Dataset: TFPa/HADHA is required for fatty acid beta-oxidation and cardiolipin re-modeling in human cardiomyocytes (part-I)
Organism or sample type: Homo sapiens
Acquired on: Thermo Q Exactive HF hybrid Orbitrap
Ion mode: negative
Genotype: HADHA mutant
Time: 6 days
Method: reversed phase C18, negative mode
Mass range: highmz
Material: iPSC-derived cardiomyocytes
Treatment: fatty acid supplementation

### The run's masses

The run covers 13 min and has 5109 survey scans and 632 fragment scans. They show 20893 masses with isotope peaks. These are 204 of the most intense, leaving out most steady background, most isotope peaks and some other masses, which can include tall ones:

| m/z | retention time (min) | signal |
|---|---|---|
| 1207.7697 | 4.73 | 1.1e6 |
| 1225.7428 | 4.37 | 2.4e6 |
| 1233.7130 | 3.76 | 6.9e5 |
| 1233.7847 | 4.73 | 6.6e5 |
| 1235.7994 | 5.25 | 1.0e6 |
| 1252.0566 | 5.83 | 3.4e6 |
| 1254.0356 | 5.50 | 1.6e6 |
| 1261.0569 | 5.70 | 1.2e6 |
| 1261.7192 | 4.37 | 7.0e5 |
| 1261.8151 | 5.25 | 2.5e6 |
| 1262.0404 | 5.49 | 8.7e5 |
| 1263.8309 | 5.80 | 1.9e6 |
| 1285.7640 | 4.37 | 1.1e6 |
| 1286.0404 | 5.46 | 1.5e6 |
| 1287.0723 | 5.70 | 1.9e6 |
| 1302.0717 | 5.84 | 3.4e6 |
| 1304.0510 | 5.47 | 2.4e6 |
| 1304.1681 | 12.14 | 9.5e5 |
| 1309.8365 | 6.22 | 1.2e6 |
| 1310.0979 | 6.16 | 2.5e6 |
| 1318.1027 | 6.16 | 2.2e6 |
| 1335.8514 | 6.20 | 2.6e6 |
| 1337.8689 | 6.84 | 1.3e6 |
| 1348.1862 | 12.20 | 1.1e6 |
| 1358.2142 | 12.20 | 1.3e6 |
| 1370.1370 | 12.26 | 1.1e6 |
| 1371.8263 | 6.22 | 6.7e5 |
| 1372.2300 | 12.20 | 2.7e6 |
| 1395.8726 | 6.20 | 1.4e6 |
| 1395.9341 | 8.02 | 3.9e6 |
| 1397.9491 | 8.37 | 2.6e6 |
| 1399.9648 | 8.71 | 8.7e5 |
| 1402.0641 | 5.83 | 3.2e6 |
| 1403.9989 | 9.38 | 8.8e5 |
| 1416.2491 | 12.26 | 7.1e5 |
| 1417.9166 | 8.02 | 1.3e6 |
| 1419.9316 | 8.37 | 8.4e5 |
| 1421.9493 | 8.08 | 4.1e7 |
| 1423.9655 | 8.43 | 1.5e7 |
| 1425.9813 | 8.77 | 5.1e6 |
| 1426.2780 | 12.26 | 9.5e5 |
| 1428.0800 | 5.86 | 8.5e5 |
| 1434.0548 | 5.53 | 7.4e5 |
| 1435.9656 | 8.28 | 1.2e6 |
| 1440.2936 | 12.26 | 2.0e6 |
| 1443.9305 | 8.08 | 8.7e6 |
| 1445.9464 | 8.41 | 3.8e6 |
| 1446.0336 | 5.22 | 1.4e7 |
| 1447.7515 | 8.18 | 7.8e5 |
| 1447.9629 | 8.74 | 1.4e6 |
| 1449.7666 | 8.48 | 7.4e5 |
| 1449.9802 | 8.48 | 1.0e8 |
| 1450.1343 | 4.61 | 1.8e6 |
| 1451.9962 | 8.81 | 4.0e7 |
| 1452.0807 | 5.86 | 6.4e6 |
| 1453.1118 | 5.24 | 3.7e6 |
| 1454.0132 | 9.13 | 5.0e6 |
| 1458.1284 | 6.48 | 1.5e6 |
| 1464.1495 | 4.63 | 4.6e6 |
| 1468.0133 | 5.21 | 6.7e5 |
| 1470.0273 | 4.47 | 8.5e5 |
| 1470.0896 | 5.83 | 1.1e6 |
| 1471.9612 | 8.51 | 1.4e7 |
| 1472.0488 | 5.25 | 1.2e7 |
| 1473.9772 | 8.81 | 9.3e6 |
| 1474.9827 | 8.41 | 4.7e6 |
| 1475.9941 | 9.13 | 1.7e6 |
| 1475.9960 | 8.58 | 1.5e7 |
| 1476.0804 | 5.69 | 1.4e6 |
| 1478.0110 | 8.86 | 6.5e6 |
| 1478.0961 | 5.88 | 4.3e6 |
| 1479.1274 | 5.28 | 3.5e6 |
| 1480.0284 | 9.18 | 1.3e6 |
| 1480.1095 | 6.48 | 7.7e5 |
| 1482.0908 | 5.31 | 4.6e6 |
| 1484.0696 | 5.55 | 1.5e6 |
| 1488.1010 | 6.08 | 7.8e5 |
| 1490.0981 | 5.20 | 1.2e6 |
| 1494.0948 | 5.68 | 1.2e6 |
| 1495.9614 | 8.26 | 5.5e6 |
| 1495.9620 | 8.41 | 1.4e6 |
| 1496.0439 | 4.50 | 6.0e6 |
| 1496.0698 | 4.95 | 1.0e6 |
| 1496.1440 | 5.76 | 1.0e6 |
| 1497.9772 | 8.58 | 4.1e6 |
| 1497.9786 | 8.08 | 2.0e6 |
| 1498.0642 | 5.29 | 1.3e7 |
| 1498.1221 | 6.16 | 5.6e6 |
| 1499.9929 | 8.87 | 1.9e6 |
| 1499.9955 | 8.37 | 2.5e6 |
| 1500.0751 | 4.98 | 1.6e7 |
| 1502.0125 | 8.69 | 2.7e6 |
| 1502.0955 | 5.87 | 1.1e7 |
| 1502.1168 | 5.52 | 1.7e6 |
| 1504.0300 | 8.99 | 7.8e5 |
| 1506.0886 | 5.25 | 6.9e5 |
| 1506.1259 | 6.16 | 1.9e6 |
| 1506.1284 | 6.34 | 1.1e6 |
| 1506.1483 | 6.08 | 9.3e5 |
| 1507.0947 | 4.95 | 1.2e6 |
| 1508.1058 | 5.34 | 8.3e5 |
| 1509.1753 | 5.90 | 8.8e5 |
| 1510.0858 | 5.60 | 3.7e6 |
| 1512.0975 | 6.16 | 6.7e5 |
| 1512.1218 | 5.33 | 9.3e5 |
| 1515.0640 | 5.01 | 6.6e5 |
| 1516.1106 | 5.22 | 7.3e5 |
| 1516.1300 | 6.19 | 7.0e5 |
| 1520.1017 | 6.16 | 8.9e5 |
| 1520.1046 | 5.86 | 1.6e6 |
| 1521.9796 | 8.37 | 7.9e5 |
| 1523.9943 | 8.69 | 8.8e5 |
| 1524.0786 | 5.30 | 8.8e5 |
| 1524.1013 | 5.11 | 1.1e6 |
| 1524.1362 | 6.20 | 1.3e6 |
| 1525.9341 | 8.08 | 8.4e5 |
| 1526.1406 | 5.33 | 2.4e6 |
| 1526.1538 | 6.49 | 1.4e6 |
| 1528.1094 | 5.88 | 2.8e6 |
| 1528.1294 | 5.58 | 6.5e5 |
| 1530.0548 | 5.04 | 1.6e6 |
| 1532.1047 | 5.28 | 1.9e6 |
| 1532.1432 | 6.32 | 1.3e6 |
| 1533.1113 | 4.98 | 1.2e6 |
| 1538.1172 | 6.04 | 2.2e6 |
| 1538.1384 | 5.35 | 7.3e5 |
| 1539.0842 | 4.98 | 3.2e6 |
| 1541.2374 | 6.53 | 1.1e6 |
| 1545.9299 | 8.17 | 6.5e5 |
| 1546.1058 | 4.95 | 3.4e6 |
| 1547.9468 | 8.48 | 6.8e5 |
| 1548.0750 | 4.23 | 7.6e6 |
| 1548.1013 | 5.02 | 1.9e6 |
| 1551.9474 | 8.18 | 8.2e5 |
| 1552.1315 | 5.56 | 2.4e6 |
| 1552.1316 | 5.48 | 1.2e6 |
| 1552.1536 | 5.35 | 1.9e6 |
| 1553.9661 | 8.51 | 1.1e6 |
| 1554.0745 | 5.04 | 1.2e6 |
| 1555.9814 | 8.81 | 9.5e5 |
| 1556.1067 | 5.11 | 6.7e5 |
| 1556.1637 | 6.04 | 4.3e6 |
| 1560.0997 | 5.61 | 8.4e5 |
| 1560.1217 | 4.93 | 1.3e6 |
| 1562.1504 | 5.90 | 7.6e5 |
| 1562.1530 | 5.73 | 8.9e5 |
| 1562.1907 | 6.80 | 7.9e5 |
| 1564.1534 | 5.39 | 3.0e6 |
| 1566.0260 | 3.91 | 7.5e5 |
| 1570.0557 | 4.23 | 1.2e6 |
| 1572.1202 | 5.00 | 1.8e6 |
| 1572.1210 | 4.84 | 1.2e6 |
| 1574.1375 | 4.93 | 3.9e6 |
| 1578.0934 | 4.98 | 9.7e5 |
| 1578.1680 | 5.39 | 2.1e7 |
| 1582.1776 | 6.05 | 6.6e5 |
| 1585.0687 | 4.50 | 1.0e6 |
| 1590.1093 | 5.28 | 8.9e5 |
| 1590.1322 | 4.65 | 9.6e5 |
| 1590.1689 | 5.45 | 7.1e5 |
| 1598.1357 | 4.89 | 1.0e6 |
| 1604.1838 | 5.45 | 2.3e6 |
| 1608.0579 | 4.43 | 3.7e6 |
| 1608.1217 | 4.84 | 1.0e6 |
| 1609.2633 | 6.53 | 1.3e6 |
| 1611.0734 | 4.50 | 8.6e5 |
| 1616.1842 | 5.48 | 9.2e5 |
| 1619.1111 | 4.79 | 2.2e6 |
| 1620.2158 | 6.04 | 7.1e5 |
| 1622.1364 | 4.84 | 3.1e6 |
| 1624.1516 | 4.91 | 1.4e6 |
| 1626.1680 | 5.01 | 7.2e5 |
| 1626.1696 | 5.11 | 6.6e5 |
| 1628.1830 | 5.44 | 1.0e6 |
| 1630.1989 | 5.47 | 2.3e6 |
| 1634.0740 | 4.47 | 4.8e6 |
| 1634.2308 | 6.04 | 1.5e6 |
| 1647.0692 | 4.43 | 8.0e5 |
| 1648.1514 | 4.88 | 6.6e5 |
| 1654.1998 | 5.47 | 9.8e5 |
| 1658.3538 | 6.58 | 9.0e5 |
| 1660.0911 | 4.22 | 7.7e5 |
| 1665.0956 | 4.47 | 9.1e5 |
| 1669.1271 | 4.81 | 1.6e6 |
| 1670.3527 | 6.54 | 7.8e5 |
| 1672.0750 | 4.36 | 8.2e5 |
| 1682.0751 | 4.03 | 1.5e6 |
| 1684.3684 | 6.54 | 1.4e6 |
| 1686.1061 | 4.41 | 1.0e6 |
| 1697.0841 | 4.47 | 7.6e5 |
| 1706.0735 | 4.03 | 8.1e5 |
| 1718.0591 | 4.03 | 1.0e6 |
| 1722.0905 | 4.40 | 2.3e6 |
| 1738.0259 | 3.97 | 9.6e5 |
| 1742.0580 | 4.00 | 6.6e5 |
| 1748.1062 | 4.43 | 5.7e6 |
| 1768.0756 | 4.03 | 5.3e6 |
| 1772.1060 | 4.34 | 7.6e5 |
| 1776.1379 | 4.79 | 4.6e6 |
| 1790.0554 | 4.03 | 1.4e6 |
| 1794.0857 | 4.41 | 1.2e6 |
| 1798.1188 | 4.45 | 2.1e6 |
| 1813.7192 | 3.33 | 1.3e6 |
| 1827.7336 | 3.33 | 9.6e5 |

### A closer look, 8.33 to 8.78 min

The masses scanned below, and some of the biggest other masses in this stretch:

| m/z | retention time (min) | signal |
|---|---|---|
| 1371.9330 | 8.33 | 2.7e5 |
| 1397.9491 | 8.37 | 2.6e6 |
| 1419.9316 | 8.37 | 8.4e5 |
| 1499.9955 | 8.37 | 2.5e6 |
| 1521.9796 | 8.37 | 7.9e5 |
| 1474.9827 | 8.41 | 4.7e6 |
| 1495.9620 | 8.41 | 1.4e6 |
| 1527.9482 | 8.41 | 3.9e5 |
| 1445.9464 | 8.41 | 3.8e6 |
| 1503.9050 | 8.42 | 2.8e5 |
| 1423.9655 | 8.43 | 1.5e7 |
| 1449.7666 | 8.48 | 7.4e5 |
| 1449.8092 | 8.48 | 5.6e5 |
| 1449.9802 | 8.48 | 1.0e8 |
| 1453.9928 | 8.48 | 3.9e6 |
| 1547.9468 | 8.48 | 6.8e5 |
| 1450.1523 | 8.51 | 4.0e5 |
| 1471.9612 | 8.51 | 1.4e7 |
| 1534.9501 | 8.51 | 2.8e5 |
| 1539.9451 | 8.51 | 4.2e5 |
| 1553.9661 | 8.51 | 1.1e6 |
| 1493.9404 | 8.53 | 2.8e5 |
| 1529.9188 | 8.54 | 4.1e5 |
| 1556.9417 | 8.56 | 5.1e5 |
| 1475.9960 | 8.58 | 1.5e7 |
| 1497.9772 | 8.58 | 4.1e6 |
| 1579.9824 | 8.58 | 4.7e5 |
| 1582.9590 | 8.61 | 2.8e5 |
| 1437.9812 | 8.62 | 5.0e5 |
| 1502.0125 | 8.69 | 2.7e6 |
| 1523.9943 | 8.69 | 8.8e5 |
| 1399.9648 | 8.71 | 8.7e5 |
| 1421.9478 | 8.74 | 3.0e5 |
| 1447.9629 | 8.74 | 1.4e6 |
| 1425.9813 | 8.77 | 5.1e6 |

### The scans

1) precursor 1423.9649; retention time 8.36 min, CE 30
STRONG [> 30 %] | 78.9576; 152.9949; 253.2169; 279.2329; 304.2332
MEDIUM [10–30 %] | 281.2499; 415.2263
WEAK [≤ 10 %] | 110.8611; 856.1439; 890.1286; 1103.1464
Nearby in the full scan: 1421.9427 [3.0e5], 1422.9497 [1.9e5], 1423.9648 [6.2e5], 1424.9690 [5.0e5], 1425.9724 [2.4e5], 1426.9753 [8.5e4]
C79H141O17P2-; most likely C79H142O17P2 as [M-H]-. No structure assigned.
Peak assignments:
  152.9949 C3H6O5P-
  253.2169 C16H29O2-
  279.2329 C18H31O2-

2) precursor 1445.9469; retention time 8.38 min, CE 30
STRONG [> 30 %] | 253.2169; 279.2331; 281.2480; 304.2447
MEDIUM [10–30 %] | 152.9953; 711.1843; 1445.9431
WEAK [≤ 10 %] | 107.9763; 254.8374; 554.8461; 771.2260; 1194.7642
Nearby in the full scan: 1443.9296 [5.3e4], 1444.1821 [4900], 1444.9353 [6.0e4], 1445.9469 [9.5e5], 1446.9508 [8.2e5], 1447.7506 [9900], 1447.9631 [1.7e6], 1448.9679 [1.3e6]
Elutes with scan 1, and together they fit one molecule, C79H142O17P2, as [M-H]- there and [M+Na-2H]- here. So this ion is probably C79H140NaO17P2-.
Peak assignments:
  253.2169 C16H29O2-
  279.2331 C18H31O2-
  1445.9431 precursor

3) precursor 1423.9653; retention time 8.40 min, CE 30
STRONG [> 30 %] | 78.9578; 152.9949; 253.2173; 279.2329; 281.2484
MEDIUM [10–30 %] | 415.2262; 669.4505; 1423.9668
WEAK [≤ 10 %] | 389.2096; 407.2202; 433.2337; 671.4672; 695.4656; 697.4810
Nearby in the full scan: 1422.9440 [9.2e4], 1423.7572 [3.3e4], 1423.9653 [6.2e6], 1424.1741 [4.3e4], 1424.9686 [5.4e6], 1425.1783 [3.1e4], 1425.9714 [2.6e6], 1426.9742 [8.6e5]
C79H141O17P2-; most likely C79H142O17P2 as [M-H]-. No structure assigned.
Peak assignments:
  152.9949 C3H6O5P-
  253.2173 C16H29O2-
  279.2329 C18H31O2-
  389.2096 C19H34O6P-
  1423.9668 precursor

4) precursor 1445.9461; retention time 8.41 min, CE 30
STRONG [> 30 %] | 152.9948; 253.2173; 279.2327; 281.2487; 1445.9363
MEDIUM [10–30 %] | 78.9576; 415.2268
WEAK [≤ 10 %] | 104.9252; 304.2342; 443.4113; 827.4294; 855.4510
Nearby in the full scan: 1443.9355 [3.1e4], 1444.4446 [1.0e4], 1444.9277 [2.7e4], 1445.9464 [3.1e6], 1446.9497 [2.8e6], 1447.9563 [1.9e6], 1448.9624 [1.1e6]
Appears at about the same time as scan 1, and together they fit one molecule, C79H142O17P2, as [M-H]- there and [M+Na-2H]- here. That would make the ion C79H140NaO17P2-.
Peak assignments:
  253.2173 C16H29O2-
  279.2327 C18H31O2-
  1445.9363 precursor

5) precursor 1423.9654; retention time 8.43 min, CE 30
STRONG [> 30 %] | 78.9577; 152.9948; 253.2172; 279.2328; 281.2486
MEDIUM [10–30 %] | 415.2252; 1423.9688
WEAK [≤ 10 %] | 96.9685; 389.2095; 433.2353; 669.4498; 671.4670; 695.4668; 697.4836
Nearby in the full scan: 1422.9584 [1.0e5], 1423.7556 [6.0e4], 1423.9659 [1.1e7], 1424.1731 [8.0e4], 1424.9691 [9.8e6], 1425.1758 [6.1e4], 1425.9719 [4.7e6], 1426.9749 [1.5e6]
C79H141O17P2-; most likely C79H142O17P2 as [M-H]-. No structure assigned. Class: Glycerophospholipids.
Peak assignments:
  152.9948 C3H6O5P-
  253.2172 C16H29O2-
  279.2328 C18H31O2-
  389.2095 C19H34O6P-
  415.2252 C21H36O6P-
  433.2353 C21H38O7P-
  1423.9688 precursor

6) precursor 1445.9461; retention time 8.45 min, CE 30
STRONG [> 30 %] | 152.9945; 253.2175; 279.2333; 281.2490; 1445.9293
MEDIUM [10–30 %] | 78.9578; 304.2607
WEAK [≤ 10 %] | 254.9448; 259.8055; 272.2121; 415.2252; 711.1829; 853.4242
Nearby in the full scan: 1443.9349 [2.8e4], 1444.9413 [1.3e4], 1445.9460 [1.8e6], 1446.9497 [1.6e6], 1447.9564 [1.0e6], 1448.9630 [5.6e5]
Appears at about the same time as scan 1, and the two masses fit one molecule, C79H142O17P2, as [M-H]- there and [M+Na-2H]- here. The ion is then C79H140NaO17P2-.
Peak assignments:
  253.2175 C16H29O2-
  254.9448 C3H6NaO8P2-
  279.2333 C18H31O2-
  1445.9293 precursor

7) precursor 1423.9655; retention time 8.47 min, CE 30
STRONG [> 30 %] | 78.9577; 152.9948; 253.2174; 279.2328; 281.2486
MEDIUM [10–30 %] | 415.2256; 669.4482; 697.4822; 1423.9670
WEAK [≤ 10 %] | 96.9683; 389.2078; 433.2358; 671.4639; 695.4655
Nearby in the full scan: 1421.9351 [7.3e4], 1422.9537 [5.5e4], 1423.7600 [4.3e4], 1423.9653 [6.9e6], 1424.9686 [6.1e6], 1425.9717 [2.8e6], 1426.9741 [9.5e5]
C79H141O17P2-; most likely C79H142O17P2 as [M-H]-. No structure assigned. Class: Glycerophospholipids.
Peak assignments:
  152.9948 C3H6O5P-
  253.2174 C16H29O2-
  279.2328 C18H31O2-
  415.2256 C21H36O6P-
  433.2358 C21H38O7P-
  1423.9670 precursor

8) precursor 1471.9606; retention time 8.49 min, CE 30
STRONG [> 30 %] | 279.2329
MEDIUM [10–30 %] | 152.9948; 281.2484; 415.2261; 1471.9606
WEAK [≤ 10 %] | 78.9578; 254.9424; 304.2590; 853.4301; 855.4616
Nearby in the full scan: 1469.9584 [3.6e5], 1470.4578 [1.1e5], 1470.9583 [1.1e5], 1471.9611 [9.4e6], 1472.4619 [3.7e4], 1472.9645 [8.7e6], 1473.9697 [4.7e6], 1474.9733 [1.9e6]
A weak lead: CL 74:10, C83H142O17P2, [M-H]-. This scan alone may not settle the call.
Peak assignments:
  279.2329 C18H31O2-
  1471.9606 precursor

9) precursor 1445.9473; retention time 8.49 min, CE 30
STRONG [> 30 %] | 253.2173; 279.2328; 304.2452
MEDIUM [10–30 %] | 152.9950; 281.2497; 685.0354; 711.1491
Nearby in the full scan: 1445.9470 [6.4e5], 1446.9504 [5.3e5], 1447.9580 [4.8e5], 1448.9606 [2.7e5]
Appears at about the same time as scan 1, and the two masses fit one molecule, C79H142O17P2, as [M-H]- there and [M+Na-2H]- here. The ion is then C79H140NaO17P2-.
Peak assignments:
  253.2173 C16H29O2-
  279.2328 C18H31O2-

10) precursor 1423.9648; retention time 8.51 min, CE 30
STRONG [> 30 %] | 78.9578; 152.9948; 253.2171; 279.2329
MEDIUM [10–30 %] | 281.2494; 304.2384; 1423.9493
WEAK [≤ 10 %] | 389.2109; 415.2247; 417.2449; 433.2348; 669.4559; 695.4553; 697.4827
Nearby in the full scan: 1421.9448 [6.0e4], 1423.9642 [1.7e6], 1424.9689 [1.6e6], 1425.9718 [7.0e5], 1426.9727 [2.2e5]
C79H141O17P2-; most likely C79H142O17P2 as [M-H]-. No structure assigned. Class: Glycerophospholipids.
Peak assignments:
  253.2171 C16H29O2-
  279.2329 C18H31O2-
  415.2247 C21H36O6P-
  433.2348 C21H38O7P-
  1423.9493 precursor

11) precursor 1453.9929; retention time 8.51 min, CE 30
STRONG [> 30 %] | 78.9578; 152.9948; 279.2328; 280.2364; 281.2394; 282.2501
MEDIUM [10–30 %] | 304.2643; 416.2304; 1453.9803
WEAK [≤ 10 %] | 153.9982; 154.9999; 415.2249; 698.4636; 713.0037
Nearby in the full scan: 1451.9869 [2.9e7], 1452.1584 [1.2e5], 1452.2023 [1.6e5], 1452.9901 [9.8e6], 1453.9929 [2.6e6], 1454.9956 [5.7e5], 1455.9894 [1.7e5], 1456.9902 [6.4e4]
Best ion formula, uncertain: C84H143O15P2-. This ion alone may not settle the call.
Peak assignments:
  152.9948 C3H6O5P-
  279.2328 C18H31O2-
  415.2249 C21H36O6P-
  1453.9803 precursor

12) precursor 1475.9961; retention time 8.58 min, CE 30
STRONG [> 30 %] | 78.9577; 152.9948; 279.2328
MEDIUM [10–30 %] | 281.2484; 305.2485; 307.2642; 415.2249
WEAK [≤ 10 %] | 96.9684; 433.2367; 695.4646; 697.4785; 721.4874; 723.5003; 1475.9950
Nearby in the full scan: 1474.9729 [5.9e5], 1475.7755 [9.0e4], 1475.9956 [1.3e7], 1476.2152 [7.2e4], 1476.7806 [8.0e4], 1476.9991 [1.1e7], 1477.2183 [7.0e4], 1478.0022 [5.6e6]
A weak lead: CL 74:8, C83H146O17P2, [M-H]-. This scan alone may not settle the call.
Peak assignments:
  152.9948 C3H6O5P-
  279.2328 C18H31O2-
  305.2485 C20H33O2-
  307.2642 C20H35O2-
  415.2249 C21H36O6P-
  1475.9950 precursor

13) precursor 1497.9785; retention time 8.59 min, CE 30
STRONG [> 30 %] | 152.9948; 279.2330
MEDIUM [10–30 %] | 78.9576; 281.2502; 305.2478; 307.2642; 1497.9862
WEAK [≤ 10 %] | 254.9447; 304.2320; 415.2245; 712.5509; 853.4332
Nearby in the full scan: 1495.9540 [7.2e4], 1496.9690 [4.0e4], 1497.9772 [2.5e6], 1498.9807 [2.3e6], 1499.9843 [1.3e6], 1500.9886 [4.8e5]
Appears at about the same time as scan 12, and together they fit one molecule, C83H146O17P2, as [M-H]- there and [M+Na-2H]- here. That would make the ion C83H144NaO17P2-.
Peak assignments:
  279.2330 C18H31O2-
  305.2478 C20H33O2-
  307.2642 C20H35O2-
  1497.9862 precursor

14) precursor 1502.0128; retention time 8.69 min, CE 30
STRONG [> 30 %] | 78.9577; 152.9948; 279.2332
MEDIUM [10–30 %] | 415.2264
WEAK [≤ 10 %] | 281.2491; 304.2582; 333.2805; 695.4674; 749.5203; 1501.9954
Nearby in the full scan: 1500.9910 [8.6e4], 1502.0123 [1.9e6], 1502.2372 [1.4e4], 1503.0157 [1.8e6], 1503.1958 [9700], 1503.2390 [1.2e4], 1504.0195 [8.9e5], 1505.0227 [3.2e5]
Best ion formula, uncertain: C85H147O17P2-.
Peak assignments:
  152.9948 C3H6O5P-
  279.2332 C18H31O2-
  333.2805 C22H37O2-
  1501.9954 precursor

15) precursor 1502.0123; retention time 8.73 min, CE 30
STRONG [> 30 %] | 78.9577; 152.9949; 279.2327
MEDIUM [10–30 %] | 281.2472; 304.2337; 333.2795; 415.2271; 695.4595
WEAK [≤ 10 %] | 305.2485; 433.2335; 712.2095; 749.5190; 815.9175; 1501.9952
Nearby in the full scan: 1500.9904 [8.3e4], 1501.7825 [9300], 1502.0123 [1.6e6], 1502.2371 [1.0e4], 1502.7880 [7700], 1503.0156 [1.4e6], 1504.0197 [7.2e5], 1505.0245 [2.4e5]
Best ion formula, uncertain: C85H147O17P2-.
Peak assignments:
  152.9949 C3H6O5P-
  279.2327 C18H31O2-
  305.2485 C20H33O2-
  333.2795 C22H37O2-
  1501.9952 precursor

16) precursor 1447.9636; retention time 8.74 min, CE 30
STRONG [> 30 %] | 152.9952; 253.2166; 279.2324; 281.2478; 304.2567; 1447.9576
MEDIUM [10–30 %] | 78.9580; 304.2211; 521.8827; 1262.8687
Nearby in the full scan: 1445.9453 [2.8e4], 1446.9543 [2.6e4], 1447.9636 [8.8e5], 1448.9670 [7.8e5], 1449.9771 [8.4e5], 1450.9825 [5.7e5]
Best ion formula, uncertain: C79H142NaO17P2-. This ion alone may not settle the call.
Peak assignments:
  253.2166 C16H29O2-
  279.2324 C18H31O2-
  1447.9576 precursor

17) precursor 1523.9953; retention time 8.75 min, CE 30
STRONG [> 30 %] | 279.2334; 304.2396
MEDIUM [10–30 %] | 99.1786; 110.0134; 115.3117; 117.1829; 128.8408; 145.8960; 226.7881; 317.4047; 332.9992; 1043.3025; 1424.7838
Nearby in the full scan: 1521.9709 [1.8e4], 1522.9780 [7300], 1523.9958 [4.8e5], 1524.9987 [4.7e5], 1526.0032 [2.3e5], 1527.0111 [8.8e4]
Best ion formula, uncertain: C87H145O17P2-.
Peak assignments:
  279.2334 C18H31O2-
  304.2396 C20H32O2-•
  332.9992 C4H15O13P2-

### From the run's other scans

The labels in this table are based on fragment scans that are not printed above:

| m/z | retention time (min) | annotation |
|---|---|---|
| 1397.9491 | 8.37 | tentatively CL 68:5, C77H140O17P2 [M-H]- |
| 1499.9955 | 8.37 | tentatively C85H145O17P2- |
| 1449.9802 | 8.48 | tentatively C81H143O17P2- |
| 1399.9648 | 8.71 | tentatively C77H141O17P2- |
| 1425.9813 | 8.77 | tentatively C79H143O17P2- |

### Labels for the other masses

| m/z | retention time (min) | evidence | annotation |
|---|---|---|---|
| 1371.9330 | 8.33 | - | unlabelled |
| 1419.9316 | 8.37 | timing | probably [M+Na-2H]- of the molecule that gives 1397.9491 (tentatively CL 68:5) |
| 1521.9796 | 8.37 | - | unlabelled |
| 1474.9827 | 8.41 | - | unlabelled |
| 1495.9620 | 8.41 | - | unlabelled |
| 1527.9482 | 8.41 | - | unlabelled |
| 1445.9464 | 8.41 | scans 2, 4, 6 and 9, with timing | probably [M+Na-2H]- of the molecule that gives 1423.9655 (C79H142O17P2) |
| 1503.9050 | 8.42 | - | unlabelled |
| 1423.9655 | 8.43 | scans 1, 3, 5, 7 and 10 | probably C79H142O17P2 [M-H]- |
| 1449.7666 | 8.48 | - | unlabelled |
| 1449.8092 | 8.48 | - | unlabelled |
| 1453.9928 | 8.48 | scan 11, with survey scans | probably an isotope peak of 1449.9802, and not the ion that its scan alone suggests |
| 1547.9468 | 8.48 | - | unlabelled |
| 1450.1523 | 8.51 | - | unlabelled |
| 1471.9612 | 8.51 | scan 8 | tentatively CL 74:10, C83H142O17P2 [M-H]- |
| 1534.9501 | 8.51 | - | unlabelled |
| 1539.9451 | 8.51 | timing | probably [M-H+HCOONa]- of the molecule that gives 1471.9612 (tentatively CL 74:10) |
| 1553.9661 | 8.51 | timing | probably [M-H+CH3COONa]- of the molecule that gives 1471.9612 (tentatively CL 74:10) |
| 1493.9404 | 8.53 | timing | probably [M+Na-2H]- of the molecule that gives 1471.9612 (tentatively CL 74:10) |
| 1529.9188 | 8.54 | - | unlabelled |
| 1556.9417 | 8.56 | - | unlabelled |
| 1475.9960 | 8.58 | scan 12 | tentatively CL 74:8, C83H146O17P2 [M-H]- |
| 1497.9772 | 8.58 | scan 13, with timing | probably [M+Na-2H]- of the molecule that gives 1475.9960 (tentatively CL 74:8) |
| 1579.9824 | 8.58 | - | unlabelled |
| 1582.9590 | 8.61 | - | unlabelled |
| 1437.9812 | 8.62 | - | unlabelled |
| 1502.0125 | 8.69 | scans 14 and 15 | tentatively C85H147O17P2- |
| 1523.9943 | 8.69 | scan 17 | tentatively C87H145O17P2- |
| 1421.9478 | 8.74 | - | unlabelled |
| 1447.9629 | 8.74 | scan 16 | tentatively C79H142NaO17P2- |

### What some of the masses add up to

- At 8.37 min, 2 masses probably come from one molecule, tentatively CL 68:5 (C77H140O17P2): 1397.9491 [M-H]- and 1419.9316 [M+Na-2H]-.
- At 8.43 min, 2 masses probably come from one molecule, C79H142O17P2: 1423.9655 [M-H]- and 1445.9464 [M+Na-2H]-.
- At 8.51 min, 4 masses probably come from one molecule, tentatively CL 74:10 (C83H142O17P2): 1471.9612 [M-H]-, 1493.9404 [M+Na-2H]-, 1539.9451 [M-H+HCOONa]- and 1553.9661 [M-H+CH3COONa]-.
- At 8.58 min, 2 masses probably come from one molecule, tentatively CL 74:8 (C83H146O17P2): 1475.9960 [M-H]- and 1497.9772 [M+Na-2H]-.